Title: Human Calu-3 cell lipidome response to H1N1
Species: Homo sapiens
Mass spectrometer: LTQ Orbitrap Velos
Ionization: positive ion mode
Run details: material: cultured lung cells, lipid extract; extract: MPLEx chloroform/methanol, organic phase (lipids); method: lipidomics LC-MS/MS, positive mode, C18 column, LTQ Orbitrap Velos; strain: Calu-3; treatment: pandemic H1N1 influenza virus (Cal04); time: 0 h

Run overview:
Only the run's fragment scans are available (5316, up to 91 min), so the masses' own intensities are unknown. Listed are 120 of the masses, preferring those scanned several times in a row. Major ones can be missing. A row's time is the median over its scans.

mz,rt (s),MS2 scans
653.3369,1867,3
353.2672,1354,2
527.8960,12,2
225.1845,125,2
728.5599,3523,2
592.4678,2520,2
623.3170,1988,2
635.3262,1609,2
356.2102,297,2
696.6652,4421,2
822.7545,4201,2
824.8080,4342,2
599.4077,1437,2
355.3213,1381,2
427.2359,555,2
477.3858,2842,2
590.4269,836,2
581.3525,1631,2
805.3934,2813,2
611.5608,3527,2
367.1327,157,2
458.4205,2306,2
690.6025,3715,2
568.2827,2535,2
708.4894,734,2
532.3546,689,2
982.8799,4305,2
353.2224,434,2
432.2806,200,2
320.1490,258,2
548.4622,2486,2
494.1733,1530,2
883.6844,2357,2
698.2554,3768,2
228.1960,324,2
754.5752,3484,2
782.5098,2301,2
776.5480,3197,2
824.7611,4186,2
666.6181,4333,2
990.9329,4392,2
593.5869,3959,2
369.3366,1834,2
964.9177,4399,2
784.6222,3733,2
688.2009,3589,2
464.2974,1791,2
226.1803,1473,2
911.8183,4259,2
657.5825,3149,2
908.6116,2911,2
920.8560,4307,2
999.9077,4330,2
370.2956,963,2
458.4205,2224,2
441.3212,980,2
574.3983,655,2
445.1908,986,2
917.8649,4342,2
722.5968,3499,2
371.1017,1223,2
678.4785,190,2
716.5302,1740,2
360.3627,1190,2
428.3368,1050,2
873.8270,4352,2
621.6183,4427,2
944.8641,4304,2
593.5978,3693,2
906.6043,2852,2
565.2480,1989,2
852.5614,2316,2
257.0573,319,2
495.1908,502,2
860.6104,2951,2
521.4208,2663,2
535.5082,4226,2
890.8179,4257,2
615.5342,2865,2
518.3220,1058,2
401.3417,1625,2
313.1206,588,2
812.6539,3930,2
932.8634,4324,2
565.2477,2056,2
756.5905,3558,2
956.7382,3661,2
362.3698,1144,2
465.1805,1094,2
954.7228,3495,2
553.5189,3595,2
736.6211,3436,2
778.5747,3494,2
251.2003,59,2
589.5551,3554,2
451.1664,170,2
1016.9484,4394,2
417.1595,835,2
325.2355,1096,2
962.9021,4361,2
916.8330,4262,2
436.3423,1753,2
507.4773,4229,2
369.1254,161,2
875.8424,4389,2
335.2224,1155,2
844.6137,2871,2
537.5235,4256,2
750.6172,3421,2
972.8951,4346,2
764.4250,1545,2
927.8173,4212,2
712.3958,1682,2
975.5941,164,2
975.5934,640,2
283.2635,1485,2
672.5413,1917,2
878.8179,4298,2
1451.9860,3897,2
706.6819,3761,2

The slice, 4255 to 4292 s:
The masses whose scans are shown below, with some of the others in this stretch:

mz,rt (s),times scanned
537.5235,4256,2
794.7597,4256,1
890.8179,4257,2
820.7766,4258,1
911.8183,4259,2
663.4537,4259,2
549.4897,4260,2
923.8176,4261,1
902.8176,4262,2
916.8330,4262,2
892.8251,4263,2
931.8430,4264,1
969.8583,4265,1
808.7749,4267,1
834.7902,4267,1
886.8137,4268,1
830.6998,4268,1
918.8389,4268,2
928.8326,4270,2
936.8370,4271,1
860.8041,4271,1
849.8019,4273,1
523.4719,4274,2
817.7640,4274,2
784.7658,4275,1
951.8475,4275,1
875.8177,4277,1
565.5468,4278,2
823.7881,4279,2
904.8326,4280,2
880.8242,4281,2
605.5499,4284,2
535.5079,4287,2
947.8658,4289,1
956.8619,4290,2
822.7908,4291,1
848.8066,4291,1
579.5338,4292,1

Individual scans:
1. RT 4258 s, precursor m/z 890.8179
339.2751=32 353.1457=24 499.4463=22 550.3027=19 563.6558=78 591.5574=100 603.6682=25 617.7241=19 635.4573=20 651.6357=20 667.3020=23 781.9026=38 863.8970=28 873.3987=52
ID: Best ion formula, uncertain: C56H108NO6+.

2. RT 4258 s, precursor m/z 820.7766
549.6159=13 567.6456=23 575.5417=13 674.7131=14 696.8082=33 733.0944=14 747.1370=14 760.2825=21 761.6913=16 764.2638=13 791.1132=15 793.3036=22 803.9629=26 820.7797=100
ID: Best ion formula, uncertain: C52H102NO5+. A better scan would help confirm this.

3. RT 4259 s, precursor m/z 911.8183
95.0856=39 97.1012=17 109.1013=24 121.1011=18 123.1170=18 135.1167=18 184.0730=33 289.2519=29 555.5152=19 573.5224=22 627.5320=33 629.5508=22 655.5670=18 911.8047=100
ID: Low-mass fragments fit 135.1167 C10H15+, 123.1170 C9H15+, 121.1011 C9H13+, 109.1013 C8H13+, 97.1012 C7H13+, 95.0856 C7H11+.

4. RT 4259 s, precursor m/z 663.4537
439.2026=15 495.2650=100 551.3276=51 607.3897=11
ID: Putatively Tris(2,4-di-tert-butylphenyl)phosphate (C42H63O4P, [M+H]+): CC(C)(C)c1ccc(OP(=O)(Oc2ccc(C(C)(C)C)cc2C(C)(C)C)Oc2ccc(C(C)(C)C)cc2C(C)(C)C)c(C(C)(C)C)c1. (Organic acids and derivatives > Organic phosphoric acids and derivatives).
Peak assignments:
  439.2026 C26H32O4P+
  495.2650 C30H40O4P+ (loss of C12H24)
  551.3276 C34H48O4P+ (loss of C8H16)
  607.3897 C38H56O4P+ (loss of C4H8)

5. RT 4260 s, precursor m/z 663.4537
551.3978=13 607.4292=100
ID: [M+H]+ of C42H63O4P, probably Tris(2,4-di-tert-butylphenyl)phosphate, CC(C)(C)c1ccc(OP(=O)(Oc2ccc(C(C)(C)C)cc2C(C)(C)C)Oc2ccc(C(C)(C)C)cc2C(C)(C)C)c(C(C)(C)C)c1. A better scan would help confirm this. Confidence 0.74.
Peak assignments:
  607.4292 C39H60O3P+ (loss of C3H4O)
Ranked candidates for C42H63O4P [M+H]+:
  Tris(2,4-di-tert-butylphenyl)phosphate, CC(C)(C)c1ccc(OP(=O)(Oc2ccc(C(C)(C)C)cc2C(C)(C)C)Oc2ccc(C(C)(C)C)cc2C(C)(C)C)c(C(C)(C)C)c1, p=0.74
  tris(3,5-ditert-butylphenyl) phosphate, CC(C)(C)c1cc(OP(=O)(Oc2cc(C(C)(C)C)cc(C(C)(C)C)c2)Oc2cc(C(C)(C)C)cc(C(C)(C)C)c2)cc(C(C)(C)C)c1, p=0.04
  something else, p=0.22

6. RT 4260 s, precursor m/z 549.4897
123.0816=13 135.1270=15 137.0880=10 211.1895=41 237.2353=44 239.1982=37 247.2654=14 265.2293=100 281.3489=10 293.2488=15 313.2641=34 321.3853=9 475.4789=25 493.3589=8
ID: The ion is C35H65O4+. A better scan would help confirm this.

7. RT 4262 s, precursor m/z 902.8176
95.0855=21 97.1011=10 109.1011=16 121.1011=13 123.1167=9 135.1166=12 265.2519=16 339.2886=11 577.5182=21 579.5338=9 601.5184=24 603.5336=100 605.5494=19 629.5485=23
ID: [M+NH4]+ of TG 54:3, C57H104O6 (rule-based lipid annotation).
Peak assignments:
  95.0855 C7H11+
  97.1011 C7H13+
  109.1011 C8H13+
  121.1011 C9H13+
  123.1167 C9H15+
  135.1166 C10H15+
  265.2519 C18H33O+
  339.2886 C21H39O3+
  577.5182 C37H69O4+
  579.5338 C37H71O4+
  601.5184 C39H69O4+
  603.5336 C39H71O4+
  605.5494 C39H73O4+
  629.5485 C41H73O4+

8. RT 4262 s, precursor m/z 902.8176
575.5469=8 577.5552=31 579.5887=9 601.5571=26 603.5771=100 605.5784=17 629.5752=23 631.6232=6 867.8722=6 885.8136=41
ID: The ion is C57H108NO6+. Confidence 0.94.
Peak assignments:
  577.5552 C38H73O3+
  579.5887 C42H75+
  601.5571 C40H73O3+
  629.5752 C41H75NO3+•
  885.8136 C57H107NO5+•

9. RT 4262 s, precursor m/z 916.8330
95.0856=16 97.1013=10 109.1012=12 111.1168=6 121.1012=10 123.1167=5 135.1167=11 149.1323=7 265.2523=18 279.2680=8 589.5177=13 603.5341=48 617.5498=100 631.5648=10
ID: Lipid: TG 55:3 (C58H106O6, [M+NH4]+). Sum composition; the individual chains are not resolved.
Peak assignments:
  95.0856 C7H11+
  97.1013 C7H13+
  109.1012 C8H13+
  111.1168 C8H15+
  121.1012 C9H13+
  123.1167 C9H15+
  135.1167 C10H15+
  149.1323 C11H17+
  265.2523 C18H33O+
  279.2680 C19H35O+
  589.5177 C38H69O4+
  603.5341 C39H71O4+
  617.5498 C40H73O4+
  631.5648 C41H75O4+

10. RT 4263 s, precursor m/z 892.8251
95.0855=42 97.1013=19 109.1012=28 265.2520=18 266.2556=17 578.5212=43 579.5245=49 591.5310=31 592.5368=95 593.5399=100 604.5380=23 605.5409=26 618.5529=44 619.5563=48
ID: Best ion formula, uncertain: C56H108NO6+. What was isolated is the M+2 isotope of that ion. Confidence 0.72.

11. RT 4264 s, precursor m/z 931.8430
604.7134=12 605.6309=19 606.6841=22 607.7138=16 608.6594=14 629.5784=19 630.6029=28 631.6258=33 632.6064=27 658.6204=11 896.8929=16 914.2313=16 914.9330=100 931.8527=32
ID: Best ion formula, uncertain: C58H111N2O6+. This ion alone may not settle the call.

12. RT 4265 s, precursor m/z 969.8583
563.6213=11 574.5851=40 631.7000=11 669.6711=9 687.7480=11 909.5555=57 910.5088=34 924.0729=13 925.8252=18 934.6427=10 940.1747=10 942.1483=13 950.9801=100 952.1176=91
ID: The ion is C61H113N2O6+. This ion alone may not settle the call.

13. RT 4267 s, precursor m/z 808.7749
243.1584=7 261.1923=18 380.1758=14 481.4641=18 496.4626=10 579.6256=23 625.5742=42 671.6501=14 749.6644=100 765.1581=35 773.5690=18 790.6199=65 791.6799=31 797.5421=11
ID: Best ion formula, uncertain: C51H102NO5+.

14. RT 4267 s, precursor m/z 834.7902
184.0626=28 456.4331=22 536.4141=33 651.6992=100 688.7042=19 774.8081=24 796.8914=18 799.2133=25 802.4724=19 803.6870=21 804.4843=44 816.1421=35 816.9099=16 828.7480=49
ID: Best ion formula, uncertain: C53H104NO5+.

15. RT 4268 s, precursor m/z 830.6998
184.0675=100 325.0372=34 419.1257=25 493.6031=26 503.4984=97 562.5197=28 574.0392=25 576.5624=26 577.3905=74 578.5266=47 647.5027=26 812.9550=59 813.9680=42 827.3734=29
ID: Best ion formula, uncertain: C48H97NO7P+.

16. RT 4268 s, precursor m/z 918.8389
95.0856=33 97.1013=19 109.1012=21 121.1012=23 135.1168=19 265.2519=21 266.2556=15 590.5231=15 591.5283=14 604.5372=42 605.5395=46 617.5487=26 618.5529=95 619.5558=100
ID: Best ion formula, uncertain: C58H110NO6+. Confidence 0.89. Likely class: Glycerolipids. What was isolated is the M+2 isotope of that ion.

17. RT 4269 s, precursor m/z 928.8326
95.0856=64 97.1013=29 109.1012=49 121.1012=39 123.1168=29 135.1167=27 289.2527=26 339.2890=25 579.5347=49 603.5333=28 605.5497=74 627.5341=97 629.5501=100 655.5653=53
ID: [M+NH4]+ of TG 56:4, C59H106O6 (rule-based lipid annotation). Only the total of carbons and double bonds is known.
Peak assignments:
  95.0856 C7H11+
  97.1013 C7H13+
  109.1012 C8H13+
  121.1012 C9H13+
  123.1168 C9H15+
  135.1167 C10H15+
  289.2527 C20H33O+
  339.2890 C21H39O3+
  579.5347 C37H71O4+
  603.5333 C39H71O4+
  605.5497 C39H73O4+
  627.5341 C41H71O4+
  629.5501 C41H73O4+
  655.5653 C43H75O4+

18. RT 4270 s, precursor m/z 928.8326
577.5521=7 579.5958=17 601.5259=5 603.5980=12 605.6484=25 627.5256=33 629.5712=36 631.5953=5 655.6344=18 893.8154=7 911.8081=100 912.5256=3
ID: The ion is C59H110NO6+. Confidence 1.00. Likely class: Glycerolipids.
Peak assignments:
  629.5712 C38H77O6+
  911.8081 C59H107O6+ (loss of NH3)

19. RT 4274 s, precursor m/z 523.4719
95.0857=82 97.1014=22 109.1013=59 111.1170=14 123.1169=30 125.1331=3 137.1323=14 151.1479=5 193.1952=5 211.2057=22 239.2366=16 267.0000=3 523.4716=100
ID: Best ion formula, uncertain: C33H63O4+.
Peak assignments:
  95.0857 C7H11+
  97.1014 C7H13+
  109.1013 C8H13+
  111.1170 C8H15+
  123.1169 C9H15+
  137.1323 C10H17+
  151.1479 C11H19+
  193.1952 C14H25+
  211.2057 C14H27O+
  239.2366 C16H31O+
  523.4716 C33H63O4+ precursor

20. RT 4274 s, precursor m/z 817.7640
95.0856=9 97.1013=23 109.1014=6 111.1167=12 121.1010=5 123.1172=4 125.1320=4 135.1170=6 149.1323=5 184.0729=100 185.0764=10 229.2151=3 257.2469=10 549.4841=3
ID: Low-mass fragments fit 135.1170 C10H15+, 121.1010 C9H13+, 111.1167 C8H15+, 109.1014 C8H13+, 97.1013 C7H13+, 95.0856 C7H11+.

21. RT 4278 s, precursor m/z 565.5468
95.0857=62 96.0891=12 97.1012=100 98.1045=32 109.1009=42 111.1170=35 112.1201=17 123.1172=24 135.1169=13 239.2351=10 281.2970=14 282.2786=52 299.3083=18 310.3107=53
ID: Low-mass fragments fit 135.1169 C10H15+, 123.1172 C9H15+, 111.1170 C8H15+, 109.1009 C8H13+, 97.1012 C7H13+, 95.0857 C7H11+.

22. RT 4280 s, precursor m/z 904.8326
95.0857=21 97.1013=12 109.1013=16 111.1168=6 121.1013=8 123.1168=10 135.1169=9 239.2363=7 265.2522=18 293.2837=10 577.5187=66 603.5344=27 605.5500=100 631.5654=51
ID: triacylglycerol; TG 54:2; C57H106O6; [M+NH4]+. Sum composition; the individual chains are not resolved.
Peak assignments:
  95.0857 C7H11+
  97.1013 C7H13+
  109.1013 C8H13+
  111.1168 C8H15+
  121.1013 C9H13+
  123.1168 C9H15+
  135.1169 C10H15+
  239.2363 C16H31O+
  265.2522 C18H33O+
  293.2837 C20H37O+
  577.5187 C37H69O4+
  603.5344 C39H71O4+
  605.5500 C39H73O4+
  631.5654 C41H75O4+

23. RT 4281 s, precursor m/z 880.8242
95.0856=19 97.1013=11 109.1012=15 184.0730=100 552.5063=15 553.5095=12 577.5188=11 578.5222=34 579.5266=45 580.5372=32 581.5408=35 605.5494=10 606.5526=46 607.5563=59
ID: Low-mass fragments fit 109.1012 C8H13+, 97.1013 C7H13+, 95.0856 C7H11+.

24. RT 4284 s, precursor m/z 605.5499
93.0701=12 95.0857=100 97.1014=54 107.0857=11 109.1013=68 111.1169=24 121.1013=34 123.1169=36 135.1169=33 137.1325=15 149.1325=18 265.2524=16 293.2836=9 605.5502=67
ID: The ion is C39H73O4+. Confidence 0.96. Likely class: Glycerolipids.
Peak assignments:
  93.0701 C7H9+
  95.0857 C7H11+
  97.1014 C7H13+
  107.0857 C8H11+
  109.1013 C8H13+
  111.1169 C8H15+
  121.1013 C9H13+
  123.1169 C9H15+
  135.1169 C10H15+
  137.1325 C10H17+
  149.1325 C11H17+
  265.2524 C18H33O+
  293.2836 C20H37O+
  605.5502 C39H73O4+ precursor

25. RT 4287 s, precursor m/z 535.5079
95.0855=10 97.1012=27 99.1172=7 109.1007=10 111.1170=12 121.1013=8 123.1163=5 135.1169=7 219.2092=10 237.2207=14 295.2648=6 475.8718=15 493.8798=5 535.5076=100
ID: Best ion formula, uncertain: C35H67O3+. Confidence 0.58.
Peak assignments:
  95.0855 C7H11+
  97.1012 C7H13+
  99.1172 C7H15+
  109.1007 C8H13+
  111.1170 C8H15+
  121.1013 C9H13+
  123.1163 C9H15+
  135.1169 C10H15+
  237.2207 C16H29O+
  535.5076 C35H67O3+ precursor

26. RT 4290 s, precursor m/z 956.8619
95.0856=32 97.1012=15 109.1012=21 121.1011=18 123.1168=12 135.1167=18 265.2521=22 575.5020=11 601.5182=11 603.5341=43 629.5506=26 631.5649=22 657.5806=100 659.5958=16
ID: triacylglycerol; TG 58:4; C61H110O6; [M+NH4]+.
Peak assignments:
  95.0856 C7H11+
  97.1012 C7H13+
  109.1012 C8H13+
  121.1011 C9H13+
  123.1168 C9H15+
  135.1167 C10H15+
  265.2521 C18H33O+
  575.5020 C37H67O4+
  601.5182 C39H69O4+
  603.5341 C39H71O4+
  629.5506 C41H73O4+
  631.5649 C41H75O4+
  657.5806 C43H77O4+
  659.5958 C43H79O4+

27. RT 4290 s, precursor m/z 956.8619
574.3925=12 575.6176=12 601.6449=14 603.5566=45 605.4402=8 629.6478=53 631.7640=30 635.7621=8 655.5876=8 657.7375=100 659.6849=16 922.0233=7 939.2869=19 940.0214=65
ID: Best ion formula, uncertain: C61H114NO6+.

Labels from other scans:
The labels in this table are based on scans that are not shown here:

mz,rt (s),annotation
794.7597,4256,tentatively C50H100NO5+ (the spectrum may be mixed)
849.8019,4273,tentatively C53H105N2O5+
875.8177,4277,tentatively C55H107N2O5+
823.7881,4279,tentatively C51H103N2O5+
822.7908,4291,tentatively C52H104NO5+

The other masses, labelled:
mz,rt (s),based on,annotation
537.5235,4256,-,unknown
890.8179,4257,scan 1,tentatively C56H108NO6+
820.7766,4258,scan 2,tentatively C52H102NO5+
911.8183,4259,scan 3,unknown
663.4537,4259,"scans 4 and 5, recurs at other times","putatively Tris(2,4-di-tert-butylphenyl)phosphate, C42H63O4P [M+H]+, usually a lab contaminant (perhaps background, or a peak's tail)"
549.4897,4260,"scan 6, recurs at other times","probably C35H65O4+ (perhaps background, or a peak's tail)"
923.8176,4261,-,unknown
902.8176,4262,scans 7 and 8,"TG 54:3, C57H104O6 [M+NH4]+"
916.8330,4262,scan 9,"TG 55:3, C58H106O6 [M+NH4]+"
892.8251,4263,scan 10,perhaps an isotope peak of C56H108NO6+
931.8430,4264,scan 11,tentatively C58H111N2O6+
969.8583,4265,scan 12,probably C61H113N2O6+
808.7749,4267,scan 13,tentatively C51H102NO5+
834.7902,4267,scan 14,tentatively C53H104NO5+
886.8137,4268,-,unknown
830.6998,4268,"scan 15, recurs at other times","tentatively C48H97NO7P+ (perhaps background, or a peak's tail)"
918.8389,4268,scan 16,perhaps an isotope peak of C58H110NO6+
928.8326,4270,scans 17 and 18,"TG 56:4, C59H106O6 [M+NH4]+"
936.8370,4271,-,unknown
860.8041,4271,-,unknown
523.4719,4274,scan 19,tentatively C33H63O4+
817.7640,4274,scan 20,unknown
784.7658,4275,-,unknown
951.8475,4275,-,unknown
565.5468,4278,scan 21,unknown
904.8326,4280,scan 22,"TG 54:2, C57H106O6 [M+NH4]+"
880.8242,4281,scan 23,unknown
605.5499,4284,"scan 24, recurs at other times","C39H73O4+ (perhaps background, or a peak's tail)"
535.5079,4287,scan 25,tentatively C35H67O3+
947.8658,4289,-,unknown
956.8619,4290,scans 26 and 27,"TG 58:4, C61H110O6 [M+NH4]+"
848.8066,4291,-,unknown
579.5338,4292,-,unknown